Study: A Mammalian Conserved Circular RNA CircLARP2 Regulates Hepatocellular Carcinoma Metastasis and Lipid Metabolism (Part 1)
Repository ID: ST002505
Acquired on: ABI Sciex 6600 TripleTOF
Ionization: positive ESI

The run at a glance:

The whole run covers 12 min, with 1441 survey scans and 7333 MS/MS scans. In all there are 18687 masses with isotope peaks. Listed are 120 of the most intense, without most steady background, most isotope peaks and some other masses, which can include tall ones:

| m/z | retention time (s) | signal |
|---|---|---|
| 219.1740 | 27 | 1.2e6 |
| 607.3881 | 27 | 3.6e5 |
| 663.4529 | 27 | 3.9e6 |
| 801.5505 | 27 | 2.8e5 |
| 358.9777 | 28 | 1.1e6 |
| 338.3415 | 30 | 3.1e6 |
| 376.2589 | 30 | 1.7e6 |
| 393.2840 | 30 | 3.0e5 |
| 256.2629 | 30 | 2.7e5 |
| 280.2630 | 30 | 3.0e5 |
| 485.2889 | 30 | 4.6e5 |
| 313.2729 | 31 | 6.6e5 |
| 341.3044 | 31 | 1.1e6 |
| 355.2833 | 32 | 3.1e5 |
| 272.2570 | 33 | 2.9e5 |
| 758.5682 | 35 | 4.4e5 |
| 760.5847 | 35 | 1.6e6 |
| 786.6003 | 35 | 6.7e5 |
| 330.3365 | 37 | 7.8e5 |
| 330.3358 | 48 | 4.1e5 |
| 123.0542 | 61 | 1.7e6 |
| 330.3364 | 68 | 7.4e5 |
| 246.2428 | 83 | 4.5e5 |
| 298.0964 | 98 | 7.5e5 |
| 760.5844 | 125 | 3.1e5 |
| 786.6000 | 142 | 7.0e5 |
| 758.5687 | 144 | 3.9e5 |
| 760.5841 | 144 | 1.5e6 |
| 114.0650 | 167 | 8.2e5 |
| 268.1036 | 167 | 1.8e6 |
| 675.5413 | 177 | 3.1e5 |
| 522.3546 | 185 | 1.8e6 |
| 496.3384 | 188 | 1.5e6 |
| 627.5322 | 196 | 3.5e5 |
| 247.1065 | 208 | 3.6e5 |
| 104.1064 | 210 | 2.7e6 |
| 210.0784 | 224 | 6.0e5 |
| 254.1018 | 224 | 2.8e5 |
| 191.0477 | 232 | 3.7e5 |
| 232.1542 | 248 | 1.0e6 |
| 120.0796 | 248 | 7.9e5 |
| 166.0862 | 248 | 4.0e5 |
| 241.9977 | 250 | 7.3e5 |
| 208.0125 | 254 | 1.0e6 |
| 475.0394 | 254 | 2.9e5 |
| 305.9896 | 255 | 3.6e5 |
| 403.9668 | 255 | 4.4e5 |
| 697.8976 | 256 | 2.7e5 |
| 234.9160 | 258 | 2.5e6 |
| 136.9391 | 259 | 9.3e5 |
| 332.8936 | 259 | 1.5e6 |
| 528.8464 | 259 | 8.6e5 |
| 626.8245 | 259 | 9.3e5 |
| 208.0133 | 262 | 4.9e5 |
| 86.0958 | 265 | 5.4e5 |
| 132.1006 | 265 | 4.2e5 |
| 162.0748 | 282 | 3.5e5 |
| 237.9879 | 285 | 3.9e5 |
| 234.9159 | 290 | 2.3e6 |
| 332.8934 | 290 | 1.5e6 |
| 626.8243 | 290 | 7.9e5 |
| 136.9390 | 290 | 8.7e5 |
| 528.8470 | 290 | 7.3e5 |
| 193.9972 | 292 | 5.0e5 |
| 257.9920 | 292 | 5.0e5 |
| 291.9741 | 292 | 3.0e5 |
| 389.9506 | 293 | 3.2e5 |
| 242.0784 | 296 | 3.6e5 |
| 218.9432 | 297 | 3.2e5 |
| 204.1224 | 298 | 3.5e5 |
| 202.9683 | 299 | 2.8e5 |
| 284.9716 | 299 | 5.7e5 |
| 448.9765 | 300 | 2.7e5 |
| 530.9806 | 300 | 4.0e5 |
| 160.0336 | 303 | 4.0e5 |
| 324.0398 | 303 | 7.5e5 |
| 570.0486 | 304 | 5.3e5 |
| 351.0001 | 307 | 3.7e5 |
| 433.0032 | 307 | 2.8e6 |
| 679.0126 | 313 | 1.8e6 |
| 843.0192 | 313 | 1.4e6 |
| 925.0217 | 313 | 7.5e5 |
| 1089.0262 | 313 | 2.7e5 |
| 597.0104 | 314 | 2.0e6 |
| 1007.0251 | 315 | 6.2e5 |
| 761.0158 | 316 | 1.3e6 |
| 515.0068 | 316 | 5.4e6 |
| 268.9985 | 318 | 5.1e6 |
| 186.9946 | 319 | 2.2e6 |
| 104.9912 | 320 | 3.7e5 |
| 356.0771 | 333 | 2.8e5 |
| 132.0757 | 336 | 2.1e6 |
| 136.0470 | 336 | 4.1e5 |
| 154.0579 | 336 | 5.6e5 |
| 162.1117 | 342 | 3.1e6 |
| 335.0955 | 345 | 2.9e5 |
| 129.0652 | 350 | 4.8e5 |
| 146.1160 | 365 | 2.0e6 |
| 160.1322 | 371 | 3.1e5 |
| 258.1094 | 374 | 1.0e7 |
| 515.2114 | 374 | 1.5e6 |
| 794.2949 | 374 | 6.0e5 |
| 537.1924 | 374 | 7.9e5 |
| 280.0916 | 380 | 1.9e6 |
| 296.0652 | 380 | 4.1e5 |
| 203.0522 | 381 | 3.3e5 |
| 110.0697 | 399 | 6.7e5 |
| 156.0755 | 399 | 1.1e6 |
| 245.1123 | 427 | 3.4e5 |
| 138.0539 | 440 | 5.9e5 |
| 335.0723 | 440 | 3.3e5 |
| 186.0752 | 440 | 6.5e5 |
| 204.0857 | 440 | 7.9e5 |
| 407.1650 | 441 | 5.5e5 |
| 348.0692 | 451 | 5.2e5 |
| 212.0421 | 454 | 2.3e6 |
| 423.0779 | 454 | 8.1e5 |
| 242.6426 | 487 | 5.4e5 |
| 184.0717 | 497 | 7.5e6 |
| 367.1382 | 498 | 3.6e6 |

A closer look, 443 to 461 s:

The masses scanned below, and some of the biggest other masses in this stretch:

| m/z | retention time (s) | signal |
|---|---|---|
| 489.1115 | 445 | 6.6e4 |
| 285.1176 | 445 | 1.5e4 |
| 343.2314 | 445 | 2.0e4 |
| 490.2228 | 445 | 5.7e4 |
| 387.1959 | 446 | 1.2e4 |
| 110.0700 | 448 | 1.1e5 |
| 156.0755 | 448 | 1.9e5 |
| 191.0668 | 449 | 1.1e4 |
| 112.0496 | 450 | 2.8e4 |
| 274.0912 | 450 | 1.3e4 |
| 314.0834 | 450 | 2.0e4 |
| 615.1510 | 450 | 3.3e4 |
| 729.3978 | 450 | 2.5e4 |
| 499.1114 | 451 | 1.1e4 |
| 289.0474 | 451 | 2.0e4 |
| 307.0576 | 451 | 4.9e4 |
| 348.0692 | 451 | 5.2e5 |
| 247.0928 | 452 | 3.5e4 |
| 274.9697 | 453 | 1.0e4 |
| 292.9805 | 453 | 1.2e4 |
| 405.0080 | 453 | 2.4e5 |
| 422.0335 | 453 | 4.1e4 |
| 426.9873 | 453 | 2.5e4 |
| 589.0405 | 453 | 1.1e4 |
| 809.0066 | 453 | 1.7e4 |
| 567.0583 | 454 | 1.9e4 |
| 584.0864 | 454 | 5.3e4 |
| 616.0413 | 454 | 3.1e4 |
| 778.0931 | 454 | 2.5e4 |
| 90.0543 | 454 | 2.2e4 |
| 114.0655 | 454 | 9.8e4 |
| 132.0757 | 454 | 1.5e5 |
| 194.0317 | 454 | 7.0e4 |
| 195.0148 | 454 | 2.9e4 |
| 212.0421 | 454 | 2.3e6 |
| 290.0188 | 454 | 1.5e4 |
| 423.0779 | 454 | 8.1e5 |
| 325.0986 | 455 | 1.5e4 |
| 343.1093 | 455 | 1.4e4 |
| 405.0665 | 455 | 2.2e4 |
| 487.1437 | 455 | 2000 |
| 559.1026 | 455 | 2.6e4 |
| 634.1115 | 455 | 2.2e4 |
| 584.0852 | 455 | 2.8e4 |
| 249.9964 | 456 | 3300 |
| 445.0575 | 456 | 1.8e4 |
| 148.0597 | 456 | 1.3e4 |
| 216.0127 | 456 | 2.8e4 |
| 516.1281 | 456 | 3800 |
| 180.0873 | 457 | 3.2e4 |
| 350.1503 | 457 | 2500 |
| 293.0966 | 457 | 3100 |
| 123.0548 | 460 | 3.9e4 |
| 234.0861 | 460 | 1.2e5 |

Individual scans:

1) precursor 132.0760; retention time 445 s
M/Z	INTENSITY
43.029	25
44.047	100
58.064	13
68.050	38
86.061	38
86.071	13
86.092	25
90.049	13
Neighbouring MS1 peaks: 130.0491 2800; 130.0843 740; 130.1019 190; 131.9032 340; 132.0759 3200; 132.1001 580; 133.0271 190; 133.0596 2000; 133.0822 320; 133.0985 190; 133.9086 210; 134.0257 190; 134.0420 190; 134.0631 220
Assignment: C4H10N3O2+; most likely C4H9N3O2 as [M+H]+. No structure assigned. Much of the strong signal is not assigned to this ion.

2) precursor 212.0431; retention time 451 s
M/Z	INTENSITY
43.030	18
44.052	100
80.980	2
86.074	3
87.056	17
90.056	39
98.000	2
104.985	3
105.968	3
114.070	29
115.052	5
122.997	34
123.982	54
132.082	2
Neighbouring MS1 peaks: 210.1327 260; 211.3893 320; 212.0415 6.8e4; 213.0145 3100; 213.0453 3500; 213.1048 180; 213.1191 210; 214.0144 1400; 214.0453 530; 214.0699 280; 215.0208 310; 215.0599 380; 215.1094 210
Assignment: [M+H]+, C4H10N3O5P, CN(CC(=O)O)C(=N)NP(=O)(O)O, Phosphocreatine [level 2]. (Organic acids and derivatives / Carboxylic acids and derivatives).
Annotated peaks:
- m/z 90.056 C3H8NO2+
- m/z 87.056 C3H7N2O+

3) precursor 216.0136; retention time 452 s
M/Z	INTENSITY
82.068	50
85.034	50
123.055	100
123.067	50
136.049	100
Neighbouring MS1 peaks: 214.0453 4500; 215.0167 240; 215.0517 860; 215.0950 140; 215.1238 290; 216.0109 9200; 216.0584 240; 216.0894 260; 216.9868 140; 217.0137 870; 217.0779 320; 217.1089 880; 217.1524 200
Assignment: Ion formula C4H8N3NaO4P+; adduct and structure open. Another ion of the same compound would help confirm this. Much of the strong signal is not assigned to this ion.

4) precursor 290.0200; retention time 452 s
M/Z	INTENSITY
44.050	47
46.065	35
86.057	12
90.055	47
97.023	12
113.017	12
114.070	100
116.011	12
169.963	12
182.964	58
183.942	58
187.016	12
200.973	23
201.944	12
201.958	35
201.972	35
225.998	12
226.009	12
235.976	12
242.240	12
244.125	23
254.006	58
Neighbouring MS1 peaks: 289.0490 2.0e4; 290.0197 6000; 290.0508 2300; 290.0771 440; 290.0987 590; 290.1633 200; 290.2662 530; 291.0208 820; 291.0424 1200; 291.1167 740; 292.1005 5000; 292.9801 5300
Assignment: Fragments with one fitting formula: 46.065 C2H8N+, 44.050 C2H6N+. Formula: undetermined. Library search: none.

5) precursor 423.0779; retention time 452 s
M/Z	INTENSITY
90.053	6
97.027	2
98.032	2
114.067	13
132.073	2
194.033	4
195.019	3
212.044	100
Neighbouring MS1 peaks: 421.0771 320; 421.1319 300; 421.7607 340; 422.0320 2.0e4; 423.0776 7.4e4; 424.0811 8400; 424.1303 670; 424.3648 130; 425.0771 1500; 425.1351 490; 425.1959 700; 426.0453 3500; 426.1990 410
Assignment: Comes out with scan 2, and the two masses fit one molecule, C4H10N3O5P, as [M+H]+ there and [2M+H]+ here. The ion is then C8H21N6O10P2+.
Annotated peaks:
- m/z 212.044 C4H11N3O5P+
- m/z 114.067 C4H8N3O+

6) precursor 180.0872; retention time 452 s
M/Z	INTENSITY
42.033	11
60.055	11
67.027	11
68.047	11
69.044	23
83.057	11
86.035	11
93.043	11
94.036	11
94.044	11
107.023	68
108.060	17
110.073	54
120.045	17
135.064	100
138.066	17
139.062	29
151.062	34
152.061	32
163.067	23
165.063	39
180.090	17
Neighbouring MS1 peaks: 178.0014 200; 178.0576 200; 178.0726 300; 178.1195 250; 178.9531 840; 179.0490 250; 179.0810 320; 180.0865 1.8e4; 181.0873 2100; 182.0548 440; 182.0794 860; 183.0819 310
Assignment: Best ion formula, uncertain: C7H10N5O+. This scan alone may not settle the call.

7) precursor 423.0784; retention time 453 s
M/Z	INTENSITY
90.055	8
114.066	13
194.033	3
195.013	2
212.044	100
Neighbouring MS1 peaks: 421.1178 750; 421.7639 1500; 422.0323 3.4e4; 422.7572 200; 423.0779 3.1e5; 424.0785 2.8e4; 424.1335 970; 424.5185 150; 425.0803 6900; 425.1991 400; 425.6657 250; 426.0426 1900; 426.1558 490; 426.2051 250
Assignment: Elutes with scan 2, and together they fit one molecule, C4H10N3O5P, as [M+H]+ there and [2M+H]+ here. That would make the ion C8H21N6O10P2+.
Annotated peaks:
- m/z 212.044 C4H11N3O5P+
- m/z 114.066 C4H8N3O+
- m/z 90.055 C3H8NO2+

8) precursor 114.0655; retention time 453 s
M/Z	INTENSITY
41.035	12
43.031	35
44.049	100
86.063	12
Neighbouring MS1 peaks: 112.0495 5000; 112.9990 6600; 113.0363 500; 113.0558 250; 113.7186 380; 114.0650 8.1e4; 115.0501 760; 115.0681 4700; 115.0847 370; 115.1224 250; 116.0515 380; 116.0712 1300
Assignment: Best ion formula, uncertain: C4H8N3O+. Possibly formed in the source. Confidence 0.69.
Annotated peaks:
- m/z 44.049 C2H6N+

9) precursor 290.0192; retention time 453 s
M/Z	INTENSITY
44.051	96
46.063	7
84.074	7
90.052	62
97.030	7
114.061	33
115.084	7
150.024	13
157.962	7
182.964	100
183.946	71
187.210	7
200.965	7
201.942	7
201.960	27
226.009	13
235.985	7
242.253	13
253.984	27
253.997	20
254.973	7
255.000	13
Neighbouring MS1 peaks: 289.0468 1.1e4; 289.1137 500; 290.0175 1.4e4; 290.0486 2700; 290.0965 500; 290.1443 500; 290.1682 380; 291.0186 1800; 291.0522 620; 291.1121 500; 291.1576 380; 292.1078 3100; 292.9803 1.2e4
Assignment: Neutral losses: 2 H2O to 253.997. Fragments with one fitting formula: 97.030 C5H5O2+. Formula: undetermined. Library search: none.

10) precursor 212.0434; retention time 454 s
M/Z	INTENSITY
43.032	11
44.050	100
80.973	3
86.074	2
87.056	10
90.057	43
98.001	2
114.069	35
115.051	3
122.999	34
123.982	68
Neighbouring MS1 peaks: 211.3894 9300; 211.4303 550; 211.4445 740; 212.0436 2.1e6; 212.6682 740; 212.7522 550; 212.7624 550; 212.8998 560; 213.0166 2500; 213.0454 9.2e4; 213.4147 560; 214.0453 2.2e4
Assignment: Phosphocreatine, C4H10N3O5P, [M+H]+, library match (level 2). SMILES CN(CC(=O)O)C(=N)NP(=O)(O)O. (Carboxylic acids and derivatives).
Annotated peaks:
- m/z 87.056 C3H7N2O+
- m/z 44.050 C2H6N+

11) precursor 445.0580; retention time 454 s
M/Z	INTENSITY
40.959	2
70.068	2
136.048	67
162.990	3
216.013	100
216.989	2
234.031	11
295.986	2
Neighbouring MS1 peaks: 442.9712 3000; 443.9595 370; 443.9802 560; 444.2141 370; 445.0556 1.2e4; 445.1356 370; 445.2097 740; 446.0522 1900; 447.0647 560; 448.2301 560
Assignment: Best ion formula, uncertain: C8H20N6NaO10P2+. Confidence 0.84. Class: Carboxylic acids and derivatives.

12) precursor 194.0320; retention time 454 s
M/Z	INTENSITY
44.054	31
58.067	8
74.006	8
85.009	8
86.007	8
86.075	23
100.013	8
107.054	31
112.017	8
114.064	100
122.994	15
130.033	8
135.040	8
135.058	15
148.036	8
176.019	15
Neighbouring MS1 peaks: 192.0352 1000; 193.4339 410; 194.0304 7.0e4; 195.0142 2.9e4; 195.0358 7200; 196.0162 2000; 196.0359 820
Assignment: Ion formula C6H9KN3O2+; adduct and structure open. Another ion of the same compound would help confirm this. Much of the strong signal is not assigned to this ion.

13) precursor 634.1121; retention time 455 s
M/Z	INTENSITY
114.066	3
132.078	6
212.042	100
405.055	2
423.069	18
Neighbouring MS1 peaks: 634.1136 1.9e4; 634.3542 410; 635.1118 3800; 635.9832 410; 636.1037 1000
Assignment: Formula: undetermined. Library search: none.

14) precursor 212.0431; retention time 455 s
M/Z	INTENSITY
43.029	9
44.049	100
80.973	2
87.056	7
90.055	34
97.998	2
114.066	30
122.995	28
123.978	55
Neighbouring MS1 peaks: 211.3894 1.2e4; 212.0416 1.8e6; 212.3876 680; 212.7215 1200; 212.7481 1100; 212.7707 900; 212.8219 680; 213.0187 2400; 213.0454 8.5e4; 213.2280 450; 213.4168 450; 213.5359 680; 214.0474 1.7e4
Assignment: C4H10N3O5P, seen as [M+H]+. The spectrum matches Phosphocreatine, CN(CC(=O)O)C(=N)NP(=O)(O)O (MSI level 2). Class: Carboxylic acids and derivatives.
Annotated peaks:
- m/z 114.066 C4H8N3O+
- m/z 90.055 C3H8NO2+
- m/z 87.056 C3H7N2O+
- m/z 44.049 C2H6N+

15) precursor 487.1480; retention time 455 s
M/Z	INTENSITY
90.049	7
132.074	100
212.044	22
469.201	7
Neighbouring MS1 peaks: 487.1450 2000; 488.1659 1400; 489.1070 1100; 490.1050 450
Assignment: Best ion formula, uncertain: C18H28N2NaO12+. Another ion of the same compound would help confirm this.

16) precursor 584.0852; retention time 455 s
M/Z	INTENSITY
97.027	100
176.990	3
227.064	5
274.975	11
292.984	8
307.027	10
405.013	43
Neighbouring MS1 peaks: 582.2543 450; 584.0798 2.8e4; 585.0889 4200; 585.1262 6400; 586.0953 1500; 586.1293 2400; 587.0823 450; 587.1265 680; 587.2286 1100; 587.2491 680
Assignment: Neutral formula C15H24N2O17P2 ([M+NH4]+); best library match Uridine diphosphate glucose, SMILES O=c1ccn(C2OC(COP(=O)(O)OP(=O)(O)OC3OC(CO)C(O)C(O)C3O)C(O)C2O)c(=O)[nH]1. A positional isomer or stereoisomer could give the same spectrum. Class: Nucleosides, nucleotides, and analogues > Pyrimidine nucleotides.
Annotated peaks:
- m/z 227.064 C9H11N2O5+

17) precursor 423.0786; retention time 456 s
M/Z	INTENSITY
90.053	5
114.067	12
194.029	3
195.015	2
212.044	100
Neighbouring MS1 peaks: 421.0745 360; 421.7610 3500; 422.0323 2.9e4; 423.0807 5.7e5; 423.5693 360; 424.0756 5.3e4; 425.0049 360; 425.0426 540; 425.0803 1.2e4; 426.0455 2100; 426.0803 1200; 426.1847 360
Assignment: Elutes with scan 2, and the two masses fit one molecule, C4H10N3O5P, as [M+H]+ there and [2M+H]+ here. That would make the ion C8H21N6O10P2+.
Annotated peaks:
- m/z 212.044 C4H11N3O5P+
- m/z 114.067 C4H8N3O+

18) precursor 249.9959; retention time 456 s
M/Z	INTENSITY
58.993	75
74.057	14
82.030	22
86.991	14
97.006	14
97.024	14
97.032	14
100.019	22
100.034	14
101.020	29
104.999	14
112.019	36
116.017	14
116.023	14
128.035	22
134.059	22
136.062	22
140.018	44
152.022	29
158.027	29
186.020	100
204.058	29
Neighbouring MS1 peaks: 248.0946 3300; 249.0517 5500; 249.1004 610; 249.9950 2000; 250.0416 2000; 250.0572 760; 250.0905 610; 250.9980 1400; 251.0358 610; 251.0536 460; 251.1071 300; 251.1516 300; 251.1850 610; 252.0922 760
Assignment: Appears at about the same time as scan 2, and together they fit one molecule, C4H10N3O5P, as [M+H]+ there and [M+K]+ here. Without that clue: Fragments with one fitting formula: 82.030 C4H4NO+. Formula: undetermined. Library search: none. The spectrum may be mixed.

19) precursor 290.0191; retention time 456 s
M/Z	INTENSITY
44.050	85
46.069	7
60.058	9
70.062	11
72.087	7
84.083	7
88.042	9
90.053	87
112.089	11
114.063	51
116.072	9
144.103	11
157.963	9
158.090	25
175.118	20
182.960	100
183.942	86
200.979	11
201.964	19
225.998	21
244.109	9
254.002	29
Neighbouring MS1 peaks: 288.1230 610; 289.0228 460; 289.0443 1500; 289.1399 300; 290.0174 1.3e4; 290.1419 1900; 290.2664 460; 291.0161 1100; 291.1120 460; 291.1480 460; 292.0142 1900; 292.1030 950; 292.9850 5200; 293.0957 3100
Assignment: Fragments with one fitting formula: 44.050 C2H6N+. Formula: undetermined. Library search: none.

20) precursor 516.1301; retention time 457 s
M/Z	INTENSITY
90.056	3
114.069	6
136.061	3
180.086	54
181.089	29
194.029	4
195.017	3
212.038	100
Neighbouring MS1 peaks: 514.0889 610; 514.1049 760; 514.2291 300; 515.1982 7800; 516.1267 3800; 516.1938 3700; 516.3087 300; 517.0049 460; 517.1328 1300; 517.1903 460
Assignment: Candidate ion formulas, none certain: C25H26NO9S+, score 0.20. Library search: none. The spectrum may be mixed.

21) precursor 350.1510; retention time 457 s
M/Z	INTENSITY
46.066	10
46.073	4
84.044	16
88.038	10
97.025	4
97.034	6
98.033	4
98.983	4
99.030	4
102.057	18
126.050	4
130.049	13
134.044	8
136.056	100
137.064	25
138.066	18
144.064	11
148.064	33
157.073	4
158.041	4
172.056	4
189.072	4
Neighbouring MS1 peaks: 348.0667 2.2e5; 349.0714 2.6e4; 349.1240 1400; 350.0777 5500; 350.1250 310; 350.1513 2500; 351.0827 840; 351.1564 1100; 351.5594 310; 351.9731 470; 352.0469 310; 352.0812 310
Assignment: Fragments with one fitting formula: 88.038 C3H6NO2+, 84.044 C4H6NO+, 46.066 C2H8N+. Formula: undetermined. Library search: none. The spectrum may be mixed.

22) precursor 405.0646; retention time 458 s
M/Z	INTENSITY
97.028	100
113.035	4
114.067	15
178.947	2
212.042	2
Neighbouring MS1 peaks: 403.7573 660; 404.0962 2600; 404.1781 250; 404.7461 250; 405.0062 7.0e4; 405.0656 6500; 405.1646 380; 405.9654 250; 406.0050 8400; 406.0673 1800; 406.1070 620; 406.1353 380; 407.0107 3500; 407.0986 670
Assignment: Formula: undetermined. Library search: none. The spectrum may be mixed.

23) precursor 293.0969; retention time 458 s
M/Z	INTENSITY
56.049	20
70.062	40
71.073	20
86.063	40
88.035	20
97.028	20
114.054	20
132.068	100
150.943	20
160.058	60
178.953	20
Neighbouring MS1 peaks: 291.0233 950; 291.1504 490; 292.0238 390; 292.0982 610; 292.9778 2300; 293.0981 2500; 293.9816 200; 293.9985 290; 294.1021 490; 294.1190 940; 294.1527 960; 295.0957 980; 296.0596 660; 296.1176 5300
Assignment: Ion formula C10H17N2O8+; adduct and structure open. This scan alone may not settle the call.

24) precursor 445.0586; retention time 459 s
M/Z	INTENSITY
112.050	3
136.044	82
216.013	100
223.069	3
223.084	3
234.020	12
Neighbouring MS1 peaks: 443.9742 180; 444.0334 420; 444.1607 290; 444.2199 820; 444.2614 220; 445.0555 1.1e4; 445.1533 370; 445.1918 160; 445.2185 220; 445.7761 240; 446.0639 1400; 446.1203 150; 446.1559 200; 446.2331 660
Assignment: Best ion formula, uncertain: C8H20N6NaO10P2+. Confidence 0.84. Class: Carboxylic acids and derivatives.

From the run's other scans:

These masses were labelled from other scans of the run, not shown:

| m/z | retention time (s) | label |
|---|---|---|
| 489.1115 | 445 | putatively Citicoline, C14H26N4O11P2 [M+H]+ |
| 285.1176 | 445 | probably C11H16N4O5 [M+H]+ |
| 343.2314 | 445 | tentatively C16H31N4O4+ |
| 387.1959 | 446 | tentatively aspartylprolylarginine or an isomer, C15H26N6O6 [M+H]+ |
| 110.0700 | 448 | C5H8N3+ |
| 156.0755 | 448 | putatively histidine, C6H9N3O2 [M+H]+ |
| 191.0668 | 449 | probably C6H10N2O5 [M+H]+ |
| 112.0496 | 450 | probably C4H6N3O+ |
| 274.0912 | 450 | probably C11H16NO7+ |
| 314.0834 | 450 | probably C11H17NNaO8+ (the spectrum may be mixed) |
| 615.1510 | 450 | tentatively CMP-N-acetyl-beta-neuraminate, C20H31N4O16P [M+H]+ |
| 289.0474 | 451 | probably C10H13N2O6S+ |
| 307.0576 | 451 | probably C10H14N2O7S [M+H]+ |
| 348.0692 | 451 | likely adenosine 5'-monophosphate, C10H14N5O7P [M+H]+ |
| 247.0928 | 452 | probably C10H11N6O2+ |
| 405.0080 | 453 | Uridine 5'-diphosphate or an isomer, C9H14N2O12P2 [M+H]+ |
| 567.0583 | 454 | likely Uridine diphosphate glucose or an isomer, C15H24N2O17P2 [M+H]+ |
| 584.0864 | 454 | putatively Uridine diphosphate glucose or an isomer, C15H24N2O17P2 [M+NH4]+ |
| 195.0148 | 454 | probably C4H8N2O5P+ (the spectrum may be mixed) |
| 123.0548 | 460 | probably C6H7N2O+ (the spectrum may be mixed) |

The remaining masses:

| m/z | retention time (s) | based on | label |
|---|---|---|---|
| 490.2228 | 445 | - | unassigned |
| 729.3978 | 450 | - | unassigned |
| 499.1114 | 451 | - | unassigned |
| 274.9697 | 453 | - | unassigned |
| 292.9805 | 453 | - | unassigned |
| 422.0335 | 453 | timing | probably [M+NH4]+ of the molecule that gives 405.0080 (Uridine 5'-diphosphate or an isomer) |
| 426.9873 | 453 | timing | probably [M+Na]+ of the molecule that gives 405.0080 (Uridine 5'-diphosphate or an isomer) |
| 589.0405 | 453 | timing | probably [M+Na]+ of the molecule that gives 584.0864 (putatively Uridine diphosphate glucose or an isomer) |
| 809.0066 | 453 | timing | probably [2M+H]+ of the molecule that gives 405.0080 (Uridine 5'-diphosphate or an isomer) |
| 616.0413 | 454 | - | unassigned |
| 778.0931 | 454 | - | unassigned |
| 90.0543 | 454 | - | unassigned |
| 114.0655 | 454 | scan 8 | tentatively C4H8N3O+ |
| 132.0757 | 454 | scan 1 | probably C4H9N3O2 [M+H]+ (the spectrum may be mixed) |
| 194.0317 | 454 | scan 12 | probably C6H9KN3O2+ (the spectrum may be mixed) |
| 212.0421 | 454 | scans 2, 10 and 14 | putatively Phosphocreatine, C4H10N3O5P [M+H]+ |
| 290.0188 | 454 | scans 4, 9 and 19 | unassigned |
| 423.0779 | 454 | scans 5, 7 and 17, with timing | probably [2M+H]+ of the molecule that gives 212.0421 (putatively Phosphocreatine) |
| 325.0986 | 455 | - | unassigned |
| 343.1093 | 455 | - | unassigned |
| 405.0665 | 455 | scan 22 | unassigned |
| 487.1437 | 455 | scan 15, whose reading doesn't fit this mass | unassigned |
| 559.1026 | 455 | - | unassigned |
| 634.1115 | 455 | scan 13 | unassigned |
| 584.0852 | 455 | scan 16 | putatively Uridine diphosphate glucose or an isomer, C15H24N2O17P2 [M+NH4]+ |
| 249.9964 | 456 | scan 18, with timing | probably [M+K]+ of the molecule that gives 212.0421 (putatively Phosphocreatine) |
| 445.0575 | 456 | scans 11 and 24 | tentatively C8H20N6NaO10P2+ |
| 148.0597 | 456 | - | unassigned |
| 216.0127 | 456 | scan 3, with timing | C4H8N3NaO4P+, probably an in-source fragment of the molecule that gives 445.0575 (tentatively C8H20N6NaO10P2+) |
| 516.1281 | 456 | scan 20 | unassigned |
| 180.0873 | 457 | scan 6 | tentatively C7H10N5O+ |
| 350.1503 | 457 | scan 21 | unassigned |
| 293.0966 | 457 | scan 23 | probably C10H17N2O8+ |
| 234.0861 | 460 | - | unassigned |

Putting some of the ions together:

- At 453 s, 4 masses probably come from one molecule, Uridine 5'-diphosphate or an isomer (C9H14N2O12P2): 405.0080 [M+H]+, 426.9873 [M+Na]+, 422.0335 [M+NH4]+ and 809.0066 [2M+H]+.
- At 454 s, 2 masses probably come from one molecule, putatively Uridine diphosphate glucose or an isomer (C15H24N2O17P2): 584.0864 [M+NH4]+ and 589.0405 [M+Na]+.
- At 454 s, 3 masses probably come from one molecule, putatively Phosphocreatine (C4H10N3O5P): 212.0421 [M+H]+, 249.9964 [M+K]+ and 423.0779 [2M+H]+.